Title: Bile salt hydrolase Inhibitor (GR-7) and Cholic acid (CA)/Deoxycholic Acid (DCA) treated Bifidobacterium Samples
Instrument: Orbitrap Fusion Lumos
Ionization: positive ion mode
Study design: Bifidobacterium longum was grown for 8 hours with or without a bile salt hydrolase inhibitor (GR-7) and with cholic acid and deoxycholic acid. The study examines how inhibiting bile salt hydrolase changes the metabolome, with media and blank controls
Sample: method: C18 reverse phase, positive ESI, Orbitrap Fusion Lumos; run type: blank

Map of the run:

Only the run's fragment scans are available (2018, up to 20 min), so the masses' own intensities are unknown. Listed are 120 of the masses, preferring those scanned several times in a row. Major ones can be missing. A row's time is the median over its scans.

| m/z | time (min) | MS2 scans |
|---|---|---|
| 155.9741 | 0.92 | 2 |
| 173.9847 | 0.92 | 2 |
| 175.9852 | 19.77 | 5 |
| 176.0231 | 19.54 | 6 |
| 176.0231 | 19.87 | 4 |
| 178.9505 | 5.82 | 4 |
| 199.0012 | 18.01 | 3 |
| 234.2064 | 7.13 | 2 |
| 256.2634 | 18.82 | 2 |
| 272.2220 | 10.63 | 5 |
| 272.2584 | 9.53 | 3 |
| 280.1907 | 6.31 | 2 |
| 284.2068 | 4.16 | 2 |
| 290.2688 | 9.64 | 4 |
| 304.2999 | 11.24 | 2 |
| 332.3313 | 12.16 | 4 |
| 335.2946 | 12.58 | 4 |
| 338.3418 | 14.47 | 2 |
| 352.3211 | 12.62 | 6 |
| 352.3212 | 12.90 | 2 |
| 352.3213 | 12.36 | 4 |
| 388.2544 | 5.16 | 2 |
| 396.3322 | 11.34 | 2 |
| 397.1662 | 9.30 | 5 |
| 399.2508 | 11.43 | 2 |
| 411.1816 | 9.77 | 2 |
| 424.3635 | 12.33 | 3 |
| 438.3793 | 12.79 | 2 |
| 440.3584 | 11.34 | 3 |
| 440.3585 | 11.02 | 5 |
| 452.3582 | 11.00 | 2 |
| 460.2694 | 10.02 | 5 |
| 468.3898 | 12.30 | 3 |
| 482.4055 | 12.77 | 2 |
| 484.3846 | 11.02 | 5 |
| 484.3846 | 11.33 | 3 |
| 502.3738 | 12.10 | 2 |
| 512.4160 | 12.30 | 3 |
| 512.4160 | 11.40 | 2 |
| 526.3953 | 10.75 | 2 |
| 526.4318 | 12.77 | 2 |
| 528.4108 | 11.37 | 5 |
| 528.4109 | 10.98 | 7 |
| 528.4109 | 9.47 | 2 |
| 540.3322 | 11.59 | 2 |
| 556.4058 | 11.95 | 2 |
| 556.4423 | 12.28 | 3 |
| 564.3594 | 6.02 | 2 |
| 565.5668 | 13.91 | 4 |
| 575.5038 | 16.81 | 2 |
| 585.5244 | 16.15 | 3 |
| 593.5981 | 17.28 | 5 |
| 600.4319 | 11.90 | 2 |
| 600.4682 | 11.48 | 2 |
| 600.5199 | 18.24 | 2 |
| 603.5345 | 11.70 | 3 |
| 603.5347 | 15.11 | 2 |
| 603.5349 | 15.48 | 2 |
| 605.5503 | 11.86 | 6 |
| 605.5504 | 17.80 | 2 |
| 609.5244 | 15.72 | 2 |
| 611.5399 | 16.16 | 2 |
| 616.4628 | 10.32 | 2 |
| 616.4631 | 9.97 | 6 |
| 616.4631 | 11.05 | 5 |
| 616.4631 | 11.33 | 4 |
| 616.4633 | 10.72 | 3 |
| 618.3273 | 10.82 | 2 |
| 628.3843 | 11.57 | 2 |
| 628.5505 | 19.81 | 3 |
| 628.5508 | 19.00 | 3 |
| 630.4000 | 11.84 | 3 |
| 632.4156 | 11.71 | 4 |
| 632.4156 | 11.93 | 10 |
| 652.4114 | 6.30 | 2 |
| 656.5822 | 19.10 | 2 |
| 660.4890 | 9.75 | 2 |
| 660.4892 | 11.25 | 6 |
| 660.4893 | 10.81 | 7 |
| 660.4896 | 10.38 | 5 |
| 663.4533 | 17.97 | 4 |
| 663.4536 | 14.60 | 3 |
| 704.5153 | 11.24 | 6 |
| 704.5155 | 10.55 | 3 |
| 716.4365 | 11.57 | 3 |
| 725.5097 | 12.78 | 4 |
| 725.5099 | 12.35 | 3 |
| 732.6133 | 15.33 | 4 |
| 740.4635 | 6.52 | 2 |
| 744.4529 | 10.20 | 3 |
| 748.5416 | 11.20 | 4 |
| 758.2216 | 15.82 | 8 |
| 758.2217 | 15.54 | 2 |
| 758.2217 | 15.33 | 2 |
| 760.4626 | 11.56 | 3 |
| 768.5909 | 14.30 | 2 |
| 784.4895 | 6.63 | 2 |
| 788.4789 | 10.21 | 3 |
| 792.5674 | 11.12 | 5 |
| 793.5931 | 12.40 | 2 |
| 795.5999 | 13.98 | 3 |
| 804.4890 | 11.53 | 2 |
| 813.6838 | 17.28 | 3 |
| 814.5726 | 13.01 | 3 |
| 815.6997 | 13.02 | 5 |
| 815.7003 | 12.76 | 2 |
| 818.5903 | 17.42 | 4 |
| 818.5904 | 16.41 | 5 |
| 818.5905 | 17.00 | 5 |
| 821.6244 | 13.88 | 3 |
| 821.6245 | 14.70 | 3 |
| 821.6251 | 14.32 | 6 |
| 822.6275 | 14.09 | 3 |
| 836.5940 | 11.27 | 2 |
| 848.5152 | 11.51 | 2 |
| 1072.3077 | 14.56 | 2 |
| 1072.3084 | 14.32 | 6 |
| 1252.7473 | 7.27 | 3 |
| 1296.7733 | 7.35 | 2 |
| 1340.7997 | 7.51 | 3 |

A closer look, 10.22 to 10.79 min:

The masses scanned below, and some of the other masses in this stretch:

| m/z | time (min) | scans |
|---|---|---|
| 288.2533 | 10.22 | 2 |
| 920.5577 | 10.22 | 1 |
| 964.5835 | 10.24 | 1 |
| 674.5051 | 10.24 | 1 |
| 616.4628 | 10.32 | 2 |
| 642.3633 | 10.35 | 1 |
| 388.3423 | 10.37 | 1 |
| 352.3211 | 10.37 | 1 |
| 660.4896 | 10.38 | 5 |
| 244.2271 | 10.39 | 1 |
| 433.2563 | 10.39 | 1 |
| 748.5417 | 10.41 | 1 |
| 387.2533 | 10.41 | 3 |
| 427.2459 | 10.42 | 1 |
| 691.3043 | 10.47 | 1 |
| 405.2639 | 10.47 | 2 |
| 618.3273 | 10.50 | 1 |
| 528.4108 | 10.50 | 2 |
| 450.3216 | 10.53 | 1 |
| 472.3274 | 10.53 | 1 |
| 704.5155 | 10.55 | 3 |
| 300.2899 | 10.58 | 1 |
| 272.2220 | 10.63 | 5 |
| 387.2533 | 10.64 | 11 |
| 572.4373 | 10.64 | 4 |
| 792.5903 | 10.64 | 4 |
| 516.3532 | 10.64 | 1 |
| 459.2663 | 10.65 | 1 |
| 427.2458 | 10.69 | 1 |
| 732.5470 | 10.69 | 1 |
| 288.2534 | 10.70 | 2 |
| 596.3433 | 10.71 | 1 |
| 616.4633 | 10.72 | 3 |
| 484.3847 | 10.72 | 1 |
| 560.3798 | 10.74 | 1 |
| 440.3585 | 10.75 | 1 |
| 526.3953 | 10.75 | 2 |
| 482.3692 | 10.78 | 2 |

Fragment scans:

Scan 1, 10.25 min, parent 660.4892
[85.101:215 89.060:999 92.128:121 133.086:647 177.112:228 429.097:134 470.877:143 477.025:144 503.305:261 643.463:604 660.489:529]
Likely formula C32H66O12 ([M+NH4]+, ion C32H70NO12+). Estimated probability 0.96. Class: Organooxygen compounds.
Possible structures for C32H66O12 [M+NH4]+ (probability):
- 44% CCCCCCCCCCOCCOCCOCCOCCOCCOCCOCCOCCOCCOCCOCCO
- 56% none of these
Peak formulas, by exact mass:
- m/z 85.101 C6H13+
- m/z 89.060 C4H9O2+
- m/z 133.086 C6H13O3+
- m/z 177.112 C8H17O4+
- m/z 503.305 C22H47O12+ loss of C10H23N
- m/z 643.463 C32H67O12+ loss of NH3
- m/z 660.489 C32H70NO12+ (precursor)

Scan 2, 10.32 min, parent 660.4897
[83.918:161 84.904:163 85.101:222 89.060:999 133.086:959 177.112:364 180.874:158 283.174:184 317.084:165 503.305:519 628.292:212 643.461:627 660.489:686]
Likely formula C32H66O12 ([M+NH4]+, ion C32H70NO12+). Estimated probability 0.96. Class: Organooxygen compounds.
Possible structures for C32H66O12 [M+NH4]+ (probability):
- 44% CCCCCCCCCCOCCOCCOCCOCCOCCOCCOCCOCCOCCOCCOCCO
- 56% none of these
Peak formulas, by exact mass:
- m/z 85.101 C6H13+
- m/z 89.060 C4H9O2+
- m/z 133.086 C6H13O3+
- m/z 177.112 C8H17O4+
- m/z 503.305 C22H47O12+ loss of C10H23N
- m/z 643.461 C32H67O12+ loss of NH3
- m/z 660.489 C32H70NO12+ (precursor)

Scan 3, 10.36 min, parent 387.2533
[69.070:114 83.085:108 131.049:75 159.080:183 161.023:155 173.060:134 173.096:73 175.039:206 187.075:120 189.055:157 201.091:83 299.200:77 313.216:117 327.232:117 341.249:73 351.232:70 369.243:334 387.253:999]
Ion formula C24H35O4+; adduct and structure open. Estimated probability 0.99.
Peak formulas, by exact mass:
- m/z 69.070 C5H9+
- m/z 83.085 C6H11+
- m/z 131.049 C9H7O+
- m/z 159.080 C11H11O+
- m/z 161.023 C9H5O3+
- m/z 173.060 C11H9O2+
- m/z 173.096 C12H13O+
- m/z 175.039 C10H7O3+
- m/z 187.075 C12H11O2+
- m/z 189.055 C11H9O3+ loss of C13H26O
- m/z 201.091 C13H13O2+ loss of C11H22O2
- m/z 299.200 C20H27O2+ loss of C4H8O2
- m/z 313.216 C21H29O2+ loss of C3H6O2
- m/z 327.232 C22H31O2+ loss of C2H4O2
- m/z 351.232 C24H31O2+ loss of 2 H2O
- m/z 369.243 C24H33O3+ loss of H2O
- m/z 387.253 C24H35O4+ (precursor)

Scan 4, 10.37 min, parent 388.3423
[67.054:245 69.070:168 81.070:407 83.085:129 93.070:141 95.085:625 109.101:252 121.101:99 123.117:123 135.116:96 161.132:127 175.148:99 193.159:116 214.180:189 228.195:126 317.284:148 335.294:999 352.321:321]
Ion formula C22H46NO4+; adduct and structure open. Estimated probability 0.99. Class: Fatty Acyls.
Peak formulas, by exact mass:
- m/z 67.054 C5H7+
- m/z 69.070 C5H9+
- m/z 81.070 C6H9+
- m/z 83.085 C6H11+
- m/z 93.070 C7H9+
- m/z 95.085 C7H11+
- m/z 109.101 C8H13+
- m/z 121.101 C9H13+
- m/z 123.117 C9H15+
- m/z 135.116 C10H15+
- m/z 161.132 C12H17+
- m/z 175.148 C13H19+
- m/z 193.159 C13H21O+
- m/z 214.180 C12H24NO2+ loss of C10H22O2
- m/z 228.195 C13H26NO2+ loss of C9H20O2
- m/z 317.284 C22H37O+
- m/z 335.294 C22H39O2+ loss of 2 H2O + NH3
- m/z 352.321 C22H42NO2+ loss of 2 H2O

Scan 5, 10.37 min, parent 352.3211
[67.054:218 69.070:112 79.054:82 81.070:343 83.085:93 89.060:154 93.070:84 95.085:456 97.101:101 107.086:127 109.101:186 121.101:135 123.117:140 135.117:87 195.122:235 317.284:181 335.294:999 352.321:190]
Ion formula C22H42NO2+; adduct and structure open. Estimated probability 1.00.
Peak formulas, by exact mass:
- m/z 67.054 C5H7+
- m/z 69.070 C5H9+
- m/z 79.054 C6H7+
- m/z 81.070 C6H9+
- m/z 83.085 C6H11+
- m/z 93.070 C7H9+
- m/z 95.085 C7H11+
- m/z 97.101 C7H13+
- m/z 107.086 C8H11+
- m/z 109.101 C8H13+
- m/z 121.101 C9H13+
- m/z 123.117 C9H15+
- m/z 135.117 C10H15+
- m/z 317.284 C22H37O+ loss of H2O + NH3
- m/z 335.294 C22H39O2+ loss of NH3
- m/z 352.321 C22H42NO2+ (precursor)

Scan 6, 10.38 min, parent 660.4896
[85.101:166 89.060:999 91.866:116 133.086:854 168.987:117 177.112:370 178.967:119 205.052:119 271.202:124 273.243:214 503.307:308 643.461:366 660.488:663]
Likely formula C32H66O12 ([M+NH4]+, ion C32H70NO12+). Estimated probability 0.96. Class: Organooxygen compounds.
Possible structures for C32H66O12 [M+NH4]+ (probability):
- 44% CCCCCCCCCCOCCOCCOCCOCCOCCOCCOCCOCCOCCOCCOCCO
- 56% none of these
Peak formulas, by exact mass:
- m/z 85.101 C6H13+
- m/z 89.060 C4H9O2+
- m/z 133.086 C6H13O3+
- m/z 177.112 C8H17O4+
- m/z 503.307 C22H47O12+ loss of C10H23N
- m/z 643.461 C32H67O12+ loss of NH3
- m/z 660.488 C32H70NO12+ (precursor)

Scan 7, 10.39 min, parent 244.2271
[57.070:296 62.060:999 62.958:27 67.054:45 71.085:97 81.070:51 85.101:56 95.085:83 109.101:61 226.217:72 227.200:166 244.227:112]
[M+H]+ of N-lauroylethanolamine (C14H29NO2); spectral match. CCCCCCCCCCCC(=O)NCCO Chain, branch and double-bond positions are not determined. (Organic nitrogen compounds > Organonitrogen compounds).
Peak formulas, by exact mass:
- m/z 57.070 C4H9+ loss of C10H21NO2
- m/z 62.060 C2H8NO+ loss of C12H22O
- m/z 67.054 C5H7+
- m/z 71.085 C5H11+ loss of C9H19NO2
- m/z 81.070 C6H9+
- m/z 95.085 C7H11+
- m/z 109.101 C8H13+
- m/z 226.217 C14H28NO+ loss of H2O
- m/z 227.200 C14H27O2+ loss of NH3
- m/z 244.227 C14H30NO2+ (precursor)

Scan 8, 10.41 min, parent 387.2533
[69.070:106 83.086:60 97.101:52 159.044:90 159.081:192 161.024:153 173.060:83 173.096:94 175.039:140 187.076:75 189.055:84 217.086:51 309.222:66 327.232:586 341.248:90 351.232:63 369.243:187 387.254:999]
Ion formula C24H35O4+; adduct and structure open. Estimated probability 0.99.
Peak formulas, by exact mass:
- m/z 69.070 C5H9+
- m/z 83.086 C6H11+
- m/z 97.101 C7H13+
- m/z 159.044 C10H7O2+
- m/z 159.081 C11H11O+
- m/z 161.024 C9H5O3+
- m/z 173.060 C11H9O2+
- m/z 173.096 C12H13O+
- m/z 175.039 C10H7O3+
- m/z 187.076 C12H11O2+
- m/z 189.055 C11H9O3+ loss of C13H26O
- m/z 217.086 C13H13O3+ loss of C11H22O
- m/z 309.222 C22H29O+ loss of C2H6O3
- m/z 327.232 C22H31O2+ loss of C2H4O2
- m/z 341.248 C23H33O2+ loss of CH2O2
- m/z 351.232 C24H31O2+ loss of 2 H2O
- m/z 369.243 C24H33O3+ loss of H2O
- m/z 387.254 C24H35O4+ (precursor)

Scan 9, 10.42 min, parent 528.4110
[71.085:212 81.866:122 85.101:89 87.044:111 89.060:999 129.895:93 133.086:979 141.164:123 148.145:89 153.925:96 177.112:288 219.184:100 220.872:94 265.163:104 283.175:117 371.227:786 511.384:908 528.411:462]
Likely formula C26H54O9 ([M+NH4]+, ion C26H58NO9+). Estimated probability 0.97. Class: Organooxygen compounds.
Possible structures for C26H54O9 [M+NH4]+ (probability):
- 59% CCCCCCCCCCOCCOCCOCCOCCOCCOCCOCCOCCO
- 4% CC(C)CCCCCCCOCCOCCOCCOCCOCCOCCOCCOCCO
- 37% none of these
Peak formulas, by exact mass:
- m/z 71.085 C5H11+
- m/z 85.101 C6H13+
- m/z 87.044 C4H7O2+
- m/z 89.060 C4H9O2+
- m/z 133.086 C6H13O3+
- m/z 141.164 C10H21+
- m/z 177.112 C8H17O4+
- m/z 283.175 C12H27O7+
- m/z 371.227 C16H35O9+ loss of C10H23N
- m/z 511.384 C26H55O9+ loss of NH3
- m/z 528.411 C26H58NO9+ (precursor)

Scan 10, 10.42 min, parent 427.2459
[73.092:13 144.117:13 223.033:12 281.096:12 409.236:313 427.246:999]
Likely formula C24H36O5 ([M+Na]+, ion C24H36NaO5+). A better scan would help confirm this. Estimated probability 0.70.
Peak formulas, by exact mass:
- m/z 409.236 C24H34NaO4+ loss of H2O
- m/z 427.246 C24H36NaO5+ (precursor)

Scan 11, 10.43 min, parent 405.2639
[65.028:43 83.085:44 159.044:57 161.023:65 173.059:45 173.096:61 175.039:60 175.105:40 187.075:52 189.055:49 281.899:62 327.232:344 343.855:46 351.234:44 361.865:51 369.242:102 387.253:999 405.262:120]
Comes out with scan 10, and the two masses fit one molecule, C24H36O5, as [M+Na]+ there and [M+H]+ here. So this ion is probably C24H37O5+.
Peak formulas, by exact mass:
- m/z 83.085 C6H11+
- m/z 159.044 C10H7O2+
- m/z 161.023 C9H5O3+
- m/z 173.059 C11H9O2+
- m/z 173.096 C12H13O+
- m/z 175.039 C10H7O3+
- m/z 187.075 C12H11O2+
- m/z 189.055 C11H9O3+
- m/z 327.232 C22H31O2+ loss of C2H6O3
- m/z 369.242 C24H33O3+ loss of 2 H2O
- m/z 387.253 C24H35O4+ loss of H2O
- m/z 405.262 C24H37O5+ (precursor)

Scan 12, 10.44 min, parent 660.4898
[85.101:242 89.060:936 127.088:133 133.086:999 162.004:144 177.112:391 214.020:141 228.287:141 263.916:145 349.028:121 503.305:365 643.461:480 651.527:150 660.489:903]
Likely formula C32H66O12 ([M+NH4]+, ion C32H70NO12+). Estimated probability 0.95. Class: Organooxygen compounds.
Possible structures for C32H66O12 [M+NH4]+ (probability):
- 44% CCCCCCCCCCOCCOCCOCCOCCOCCOCCOCCOCCOCCOCCOCCO
- 56% none of these
Peak formulas, by exact mass:
- m/z 85.101 C6H13+
- m/z 89.060 C4H9O2+
- m/z 133.086 C6H13O3+
- m/z 162.004 C4H4NO6+
- m/z 177.112 C8H17O4+
- m/z 503.305 C22H47O12+ loss of C10H23N
- m/z 643.461 C32H67O12+ loss of NH3
- m/z 660.489 C32H70NO12+ (precursor)

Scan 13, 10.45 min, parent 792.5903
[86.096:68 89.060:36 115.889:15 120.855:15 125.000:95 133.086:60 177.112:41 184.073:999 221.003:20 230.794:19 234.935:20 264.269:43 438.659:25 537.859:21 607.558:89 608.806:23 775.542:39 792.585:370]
Level 3: PC O-38:6 | C46H82NO7P | [M+H]+. Only the total of carbons and double bonds is known.
Peak formulas, by exact mass:
- m/z 86.096 C5H12N+
- m/z 125.000 C2H6O4P+
- m/z 184.073 C5H15NO4P+
- m/z 264.269 C18H34N+
- m/z 792.585 C46H83NO7P+ (precursor)

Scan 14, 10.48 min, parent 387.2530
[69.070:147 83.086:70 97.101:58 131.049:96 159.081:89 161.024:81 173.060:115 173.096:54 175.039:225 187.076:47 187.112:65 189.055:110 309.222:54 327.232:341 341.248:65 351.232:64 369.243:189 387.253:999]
Ion formula C24H35O4+; adduct and structure open. Estimated probability 0.99.
Peak formulas, by exact mass:
- m/z 69.070 C5H9+
- m/z 83.086 C6H11+
- m/z 97.101 C7H13+
- m/z 131.049 C9H7O+
- m/z 159.081 C11H11O+
- m/z 161.024 C9H5O3+
- m/z 173.060 C11H9O2+
- m/z 173.096 C12H13O+
- m/z 175.039 C10H7O3+
- m/z 187.076 C12H11O2+
- m/z 187.112 C13H15O+
- m/z 189.055 C11H9O3+ loss of C13H26O
- m/z 309.222 C22H29O+ loss of C2H6O3
- m/z 327.232 C22H31O2+ loss of C2H4O2
- m/z 341.248 C23H33O2+ loss of CH2O2
- m/z 351.232 C24H31O2+ loss of 2 H2O
- m/z 369.243 C24H33O3+ loss of H2O
- m/z 387.253 C24H35O4+ (precursor)

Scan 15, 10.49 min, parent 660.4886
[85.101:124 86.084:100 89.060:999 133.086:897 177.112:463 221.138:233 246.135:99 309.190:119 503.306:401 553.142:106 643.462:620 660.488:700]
Likely formula C32H66O12 ([M+NH4]+, ion C32H70NO12+). Estimated probability 0.98. Class: Organooxygen compounds.
Possible structures for C32H66O12 [M+NH4]+ (probability):
- 44% CCCCCCCCCCOCCOCCOCCOCCOCCOCCOCCOCCOCCOCCOCCO
- 56% none of these
Peak formulas, by exact mass:
- m/z 85.101 C6H13+
- m/z 89.060 C4H9O2+
- m/z 133.086 C6H13O3+
- m/z 177.112 C8H17O4+
- m/z 221.138 C10H21O5+
- m/z 309.190 C14H29O7+
- m/z 503.306 C22H47O12+ loss of C10H23N
- m/z 643.462 C32H67O12+ loss of NH3
- m/z 660.488 C32H70NO12+ (precursor)

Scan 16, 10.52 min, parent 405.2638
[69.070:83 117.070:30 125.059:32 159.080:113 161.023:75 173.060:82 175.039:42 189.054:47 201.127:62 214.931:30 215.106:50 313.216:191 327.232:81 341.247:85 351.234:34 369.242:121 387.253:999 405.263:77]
Comes out with scan 10, and together they fit one molecule, C24H36O5, as [M+Na]+ there and [M+H]+ here. The ion is then C24H37O5+.
Peak formulas, by exact mass:
- m/z 69.070 C5H9+
- m/z 159.080 C11H11O+
- m/z 161.023 C9H5O3+
- m/z 173.060 C11H9O2+
- m/z 175.039 C10H7O3+
- m/z 189.054 C11H9O3+
- m/z 201.127 C14H17O+
- m/z 215.106 C14H15O2+ loss of C10H22O3
- m/z 313.216 C21H29O2+ loss of C3H8O3
- m/z 327.232 C22H31O2+ loss of C2H6O3
- m/z 341.247 C23H33O2+ loss of CH2O2 + H2O
- m/z 369.242 C24H33O3+ loss of 2 H2O
- m/z 387.253 C24H35O4+ loss of H2O
- m/z 405.263 C24H37O5+ (precursor)

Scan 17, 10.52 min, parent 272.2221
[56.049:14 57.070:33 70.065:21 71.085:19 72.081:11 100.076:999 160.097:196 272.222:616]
Likely formula C15H29NO3 ([M+H]+, ion C15H30NO3+). Estimated probability 1.00.
Peak formulas, by exact mass:
- m/z 100.076 C5H10NO+ loss of C10H20O2
- m/z 160.097 C7H14NO3+ loss of C8H16
- m/z 272.222 C15H30NO3+ (precursor)

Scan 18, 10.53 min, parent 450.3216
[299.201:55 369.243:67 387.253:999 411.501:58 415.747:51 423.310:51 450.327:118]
Ion formula probably C26H44NO5+. Estimated probability 0.76. Class: Steroids and steroid derivatives.
Peak formulas, by exact mass:
- m/z 369.243 C24H33O3+
- m/z 387.253 C24H35O4+
- m/z 423.310 C25H43O5+ loss of HCN

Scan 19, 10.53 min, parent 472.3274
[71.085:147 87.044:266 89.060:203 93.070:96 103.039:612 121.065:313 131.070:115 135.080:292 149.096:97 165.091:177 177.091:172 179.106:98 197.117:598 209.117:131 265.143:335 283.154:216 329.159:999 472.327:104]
Tentatively CCCCCCCCCc1ccc(OCCOCCOCCOCCOCC(=O)O)cc1 or a related isomer (C25H42O7, [M+NH4]+). Estimated probability 0.52.
Possible structures for C25H42O7 [M+NH4]+ (probability):
- 21% CCCCCCCCCc1ccc(OCCOCCOCCOCCOCC(=O)O)cc1
- 9% CCC(C)CCC(CC)c1ccc(OCCOCCOCCOCCOCC(=O)O)cc1
- 5% CCCCCCC(C)(C)c1ccc(OCCOCCOCCOCCOCC(=O)O)cc1 (in silico)
- 65% none of these
Peak formulas, by exact mass:
- m/z 71.085 C5H11+
- m/z 87.044 C4H7O2+
- m/z 93.070 C7H9+
- m/z 103.039 C4H7O3+
- m/z 121.065 C8H9O+
- m/z 131.070 C6H11O3+
- m/z 135.080 C9H11O+
- m/z 149.096 C10H13O+
- m/z 165.091 C10H13O2+
- m/z 177.091 C11H13O2+
- m/z 179.106 C11H15O2+
- m/z 197.117 C11H17O3+
- m/z 209.117 C12H17O3+
- m/z 283.154 C15H23O5+ loss of C10H23NO2
- m/z 329.159 C16H25O7+ loss of C9H21N
- m/z 472.327 C25H46NO7+ (precursor)

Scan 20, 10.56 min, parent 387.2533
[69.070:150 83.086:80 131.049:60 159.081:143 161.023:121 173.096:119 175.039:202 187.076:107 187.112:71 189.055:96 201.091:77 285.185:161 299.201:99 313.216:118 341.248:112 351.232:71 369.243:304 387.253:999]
Ion formula C24H35O4+; adduct and structure open. Estimated probability 0.99.
Peak formulas, by exact mass:
- m/z 69.070 C5H9+
- m/z 83.086 C6H11+
- m/z 131.049 C9H7O+
- m/z 159.081 C11H11O+
- m/z 161.023 C9H5O3+
- m/z 173.096 C12H13O+
- m/z 175.039 C10H7O3+
- m/z 187.076 C12H11O2+
- m/z 187.112 C13H15O+
- m/z 189.055 C11H9O3+ loss of C13H26O
- m/z 201.091 C13H13O2+ loss of C11H22O2
- m/z 285.185 C19H25O2+ loss of C5H10O2
- m/z 299.201 C20H27O2+ loss of C4H8O2
- m/z 313.216 C21H29O2+ loss of C3H6O2
- m/z 341.248 C23H33O2+ loss of CH2O2
- m/z 351.232 C24H31O2+ loss of 2 H2O
- m/z 369.243 C24H33O3+ loss of H2O
- m/z 387.253 C24H35O4+ (precursor)

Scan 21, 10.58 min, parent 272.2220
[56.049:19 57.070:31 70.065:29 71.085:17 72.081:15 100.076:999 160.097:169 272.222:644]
Likely formula C15H29NO3 ([M+H]+, ion C15H30NO3+). Estimated probability 1.00.
Peak formulas, by exact mass:
- m/z 100.076 C5H10NO+ loss of C10H20O2
- m/z 160.097 C7H14NO3+ loss of C8H16
- m/z 272.222 C15H30NO3+ (precursor)

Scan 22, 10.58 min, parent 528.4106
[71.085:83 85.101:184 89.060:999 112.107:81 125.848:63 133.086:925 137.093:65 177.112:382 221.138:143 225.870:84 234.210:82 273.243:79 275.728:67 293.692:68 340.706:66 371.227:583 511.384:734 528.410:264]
Likely formula C26H54O9 ([M+NH4]+, ion C26H58NO9+). Estimated probability 0.98. Class: Organooxygen compounds.
Possible structures for C26H54O9 [M+NH4]+ (probability):
- 59% CCCCCCCCCCOCCOCCOCCOCCOCCOCCOCCOCCO
- 4% CC(C)CCCCCCCOCCOCCOCCOCCOCCOCCOCCOCCO
- 37% none of these
Peak formulas, by exact mass:
- m/z 71.085 C5H11+
- m/z 85.101 C6H13+
- m/z 89.060 C4H9O2+
- m/z 133.086 C6H13O3+
- m/z 177.112 C8H17O4+
- m/z 221.138 C10H21O5+
- m/z 371.227 C16H35O9+ loss of C10H23N
- m/z 511.384 C26H55O9+ loss of NH3
- m/z 528.410 C26H58NO9+ (precursor)

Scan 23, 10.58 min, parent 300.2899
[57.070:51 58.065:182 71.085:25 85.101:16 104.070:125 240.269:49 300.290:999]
Ion formula C18H38NO2+; adduct and structure open. Estimated probability 1.00.
Possible structures (probability):
- 6% laurcetium, CCCCCCCCCCCC[N+](C)(C)CC(=O)OCC as [M]+
- 4% carboxymethyl-dimethyl-tetradecylazanium, CCCCCCCCCCCCCC[N+](C)(C)CC(=O)O as [M+H]+
- 90% none of these
Peak formulas, by exact mass:
- m/z 57.070 C4H9+
- m/z 58.065 C3H8N+
- m/z 71.085 C5H11+
- m/z 85.101 C6H13+
- m/z 104.070 C4H10NO2+ loss of C14H28
- m/z 240.269 C16H34N+ loss of C2H4O2
- m/z 300.290 C18H38NO2+ (precursor)

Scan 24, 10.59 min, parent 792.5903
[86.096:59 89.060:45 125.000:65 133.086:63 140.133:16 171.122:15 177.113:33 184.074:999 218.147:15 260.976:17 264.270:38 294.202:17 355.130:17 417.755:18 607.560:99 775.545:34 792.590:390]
[M+H]+ of PC O-38:6, C46H82NO7P (rule-based lipid annotation).
Peak formulas, by exact mass:
- m/z 86.096 C5H12N+
- m/z 125.000 C2H6O4P+
- m/z 184.074 C5H15NO4P+
- m/z 792.590 C46H83NO7P+ (precursor)

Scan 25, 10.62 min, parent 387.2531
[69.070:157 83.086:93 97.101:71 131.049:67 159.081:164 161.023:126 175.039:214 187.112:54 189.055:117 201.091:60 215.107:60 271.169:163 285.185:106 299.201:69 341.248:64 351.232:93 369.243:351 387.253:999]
Ion formula C24H35O4+; adduct and structure open. Estimated probability 0.99.
Peak formulas, by exact mass:
- m/z 69.070 C5H9+
- m/z 83.086 C6H11+
- m/z 97.101 C7H13+
- m/z 131.049 C9H7O+
- m/z 159.081 C11H11O+
- m/z 161.023 C9H5O3+
- m/z 175.039 C10H7O3+
- m/z 187.112 C13H15O+
- m/z 189.055 C11H9O3+ loss of C13H26O
- m/z 201.091 C13H13O2+ loss of C11H22O2
- m/z 215.107 C14H15O2+ loss of C10H20O2
- m/z 271.169 C18H23O2+ loss of C6H12O2
- m/z 285.185 C19H25O2+ loss of C5H10O2
- m/z 299.201 C20H27O2+ loss of C4H8O2
- m/z 341.248 C23H33O2+ loss of CH2O2
- m/z 351.232 C24H31O2+ loss of 2 H2O
- m/z 369.243 C24H33O3+ loss of H2O
- m/z 387.253 C24H35O4+ (precursor)

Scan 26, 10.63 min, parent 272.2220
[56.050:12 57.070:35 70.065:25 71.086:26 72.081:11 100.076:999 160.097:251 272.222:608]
Likely formula C15H29NO3 ([M+H]+, ion C15H30NO3+). Estimated probability 1.00.
Peak formulas, by exact mass:
- m/z 100.076 C5H10NO+ loss of C10H20O2
- m/z 160.097 C7H14NO3+ loss of C8H16
- m/z 272.222 C15H30NO3+ (precursor)

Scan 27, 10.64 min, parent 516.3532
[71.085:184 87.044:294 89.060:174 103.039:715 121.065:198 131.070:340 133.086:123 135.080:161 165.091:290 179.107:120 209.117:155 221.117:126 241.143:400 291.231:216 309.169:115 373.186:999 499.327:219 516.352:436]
Tentatively CCCCCCCCCc1ccc(OCCOCCOCCOCCOCCOCC(=O)O)cc1 or a related isomer (C27H46O8, [M+NH4]+). Estimated probability 0.52.
Possible structures for C27H46O8 [M+NH4]+ (probability):
- 42% CCCCCCCCCc1ccc(OCCOCCOCCOCCOCCOCC(=O)O)cc1
- 8% CCC(C)CCC(CC)c1ccc(OCCOCCOCCOCCOCCOCC(=O)O)cc1
- 50% none of these
Peak formulas, by exact mass:
- m/z 71.085 C5H11+
- m/z 87.044 C4H7O2+
- m/z 103.039 C4H7O3+
- m/z 121.065 C8H9O+
- m/z 131.070 C6H11O3+
- m/z 135.080 C9H11O+
- m/z 165.091 C10H13O2+
- m/z 179.107 C11H15O2+
- m/z 209.117 C12H17O3+
- m/z 221.117 C13H17O3+
- m/z 241.143 C13H21O4+
- m/z 291.231 C19H31O2+
- m/z 373.186 C18H29O8+ loss of C9H21N
- m/z 499.327 C27H47O8+ loss of NH3
- m/z 516.352 C27H50NO8+ (precursor)

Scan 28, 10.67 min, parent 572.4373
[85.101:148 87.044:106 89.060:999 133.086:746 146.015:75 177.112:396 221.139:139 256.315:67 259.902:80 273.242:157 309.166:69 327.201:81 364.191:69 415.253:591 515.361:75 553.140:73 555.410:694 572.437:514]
Tentatively CCCCCCCCCCOCCOCCOCCOCCOCCOCCOCCOCCOCCO or a related isomer (C28H58O10, [M+NH4]+). Estimated probability 0.54. Class: Organooxygen compounds.
Peak formulas, by exact mass:
- m/z 85.101 C6H13+
- m/z 87.044 C4H7O2+
- m/z 89.060 C4H9O2+
- m/z 133.086 C6H13O3+
- m/z 177.112 C8H17O4+
- m/z 221.139 C10H21O5+
- m/z 273.242 C16H33O3+
- m/z 327.201 C14H31O8+
- m/z 415.253 C18H39O10+ loss of C10H23N
- m/z 555.410 C28H59O10+ loss of NH3
- m/z 572.437 C28H62NO10+ (precursor)

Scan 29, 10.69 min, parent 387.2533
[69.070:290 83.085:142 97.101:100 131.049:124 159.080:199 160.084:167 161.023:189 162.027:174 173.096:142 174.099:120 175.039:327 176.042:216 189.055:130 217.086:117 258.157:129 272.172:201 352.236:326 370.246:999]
Ion formula probably C24H35O4+. Some main peaks are unassigned, so the spectrum may be mixed.

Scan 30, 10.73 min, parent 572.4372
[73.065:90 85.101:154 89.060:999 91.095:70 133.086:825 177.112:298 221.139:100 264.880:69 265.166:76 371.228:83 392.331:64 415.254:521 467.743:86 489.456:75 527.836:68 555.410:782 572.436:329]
Likely formula C28H58O10 ([M+NH4]+, ion C28H62NO10+). Estimated probability 0.88.
Possible structures for C28H58O10 [M+NH4]+ (probability):
- 36% CCCCCCCCCCOCCOCCOCCOCCOCCOCCOCCOCCOCCO
- 4% CC(C)CCCCCCCOCCOCCOCCOCCOCCOCCOCCOCCOCCO
- 3% CCCCCCC(CCC)OCCOCCOCCOCCOCCOCCOCCOCCOCCO
- 3% CCCCCCCCC(C)OCCOCCOCCOCCOCCOCCOCCOCCOCCO (in silico)
- 54% none of these
Peak formulas, by exact mass:
- m/z 73.065 C4H9O+
- m/z 85.101 C6H13+
- m/z 89.060 C4H9O2+
- m/z 133.086 C6H13O3+
- m/z 177.112 C8H17O4+
- m/z 221.139 C10H21O5+
- m/z 371.228 C16H35O9+
- m/z 415.254 C18H39O10+ loss of C10H23N
- m/z 555.410 C28H59O10+ loss of NH3
- m/z 572.436 C28H62NO10+ (precursor)

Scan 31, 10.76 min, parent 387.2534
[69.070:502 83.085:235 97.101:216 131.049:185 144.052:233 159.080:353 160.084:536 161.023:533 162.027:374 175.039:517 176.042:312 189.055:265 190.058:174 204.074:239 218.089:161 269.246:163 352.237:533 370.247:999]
Ion formula probably C24H35O4+.

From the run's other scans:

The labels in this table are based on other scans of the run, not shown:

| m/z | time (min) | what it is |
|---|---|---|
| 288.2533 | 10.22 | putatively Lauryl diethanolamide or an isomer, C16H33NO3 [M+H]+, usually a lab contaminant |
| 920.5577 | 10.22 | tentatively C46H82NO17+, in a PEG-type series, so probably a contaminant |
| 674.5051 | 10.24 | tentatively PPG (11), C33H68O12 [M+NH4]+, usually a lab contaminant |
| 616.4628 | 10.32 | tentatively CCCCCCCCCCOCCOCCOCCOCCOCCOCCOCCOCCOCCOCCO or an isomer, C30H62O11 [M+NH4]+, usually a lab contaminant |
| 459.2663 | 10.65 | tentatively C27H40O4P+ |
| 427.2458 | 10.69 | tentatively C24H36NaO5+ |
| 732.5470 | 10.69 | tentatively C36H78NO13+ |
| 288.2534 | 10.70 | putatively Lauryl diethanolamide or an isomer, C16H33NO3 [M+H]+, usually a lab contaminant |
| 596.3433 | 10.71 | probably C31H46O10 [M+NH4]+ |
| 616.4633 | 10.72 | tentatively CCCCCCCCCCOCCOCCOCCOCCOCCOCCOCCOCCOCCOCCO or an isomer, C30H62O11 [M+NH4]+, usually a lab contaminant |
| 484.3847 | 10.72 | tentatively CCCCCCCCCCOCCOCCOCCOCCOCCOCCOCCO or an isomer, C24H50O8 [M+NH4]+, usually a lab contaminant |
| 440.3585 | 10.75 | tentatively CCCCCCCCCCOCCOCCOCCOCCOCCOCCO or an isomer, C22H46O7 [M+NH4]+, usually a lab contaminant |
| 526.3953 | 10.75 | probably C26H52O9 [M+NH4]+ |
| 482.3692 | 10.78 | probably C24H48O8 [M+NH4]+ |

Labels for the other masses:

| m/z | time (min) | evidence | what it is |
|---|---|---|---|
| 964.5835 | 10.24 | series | probably a PEG-type polymer or detergent, in a series with steps of C2H4O |
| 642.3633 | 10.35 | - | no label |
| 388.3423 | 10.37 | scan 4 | C22H46NO4+ |
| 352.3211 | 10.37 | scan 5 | C22H42NO2+ |
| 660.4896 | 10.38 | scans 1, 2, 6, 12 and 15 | probably C32H66O12 [M+NH4]+, in a PEG-type series, so probably a contaminant |
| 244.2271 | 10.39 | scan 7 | putatively N-lauroylethanolamine or an isomer, C14H29NO2 [M+H]+ |
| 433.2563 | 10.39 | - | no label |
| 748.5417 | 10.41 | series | probably a PEG-type polymer or detergent, in a series with steps of C2H4O |
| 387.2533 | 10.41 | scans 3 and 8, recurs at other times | C24H35O4+ (perhaps background, or a peak's tail) |
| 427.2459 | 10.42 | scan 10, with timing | probably [M+Na]+ of the molecule that gives 405.2639 (C24H36O5) |
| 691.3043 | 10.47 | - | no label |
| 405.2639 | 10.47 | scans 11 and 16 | probably C24H36O5 [M+H]+ |
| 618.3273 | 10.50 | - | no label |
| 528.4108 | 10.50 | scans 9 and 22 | probably C26H54O9 [M+NH4]+, in a PEG-type series, so probably a contaminant |
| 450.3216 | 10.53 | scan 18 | tentatively C26H44NO5+ |
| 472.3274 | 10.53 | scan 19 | tentatively CCCCCCCCCc1ccc(OCCOCCOCCOCCOCC(=O)O)cc1 or an isomer, C25H42O7 [M+NH4]+, usually a lab contaminant |
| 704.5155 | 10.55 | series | probably a PEG-type polymer or detergent, in a series with steps of C2H4O |
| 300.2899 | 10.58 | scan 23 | C18H38NO2+ |
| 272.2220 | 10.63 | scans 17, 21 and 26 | probably C15H29NO3 [M+H]+ |
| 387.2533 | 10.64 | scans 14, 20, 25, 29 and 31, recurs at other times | C24H35O4+ (perhaps background, or a peak's tail) |
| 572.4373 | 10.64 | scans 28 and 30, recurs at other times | tentatively CCCCCCCCCCOCCOCCOCCOCCOCCOCCOCCOCCOCCO or an isomer, C28H58O10 [M+NH4]+, usually a lab contaminant (perhaps background, or a peak's tail) |
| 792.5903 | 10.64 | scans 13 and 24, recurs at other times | PC O-38:6, C46H82NO7P [M+H]+ (perhaps background, or a peak's tail) |
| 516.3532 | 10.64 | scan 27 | tentatively CCCCCCCCCc1ccc(OCCOCCOCCOCCOCCOCC(=O)O)cc1 or an isomer, C27H46O8 [M+NH4]+, usually a lab contaminant |
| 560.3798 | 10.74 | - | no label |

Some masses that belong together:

- At 10.47 min, 2 masses probably come from one molecule, C24H36O5: 405.2639 [M+H]+ and 427.2459 [M+Na]+.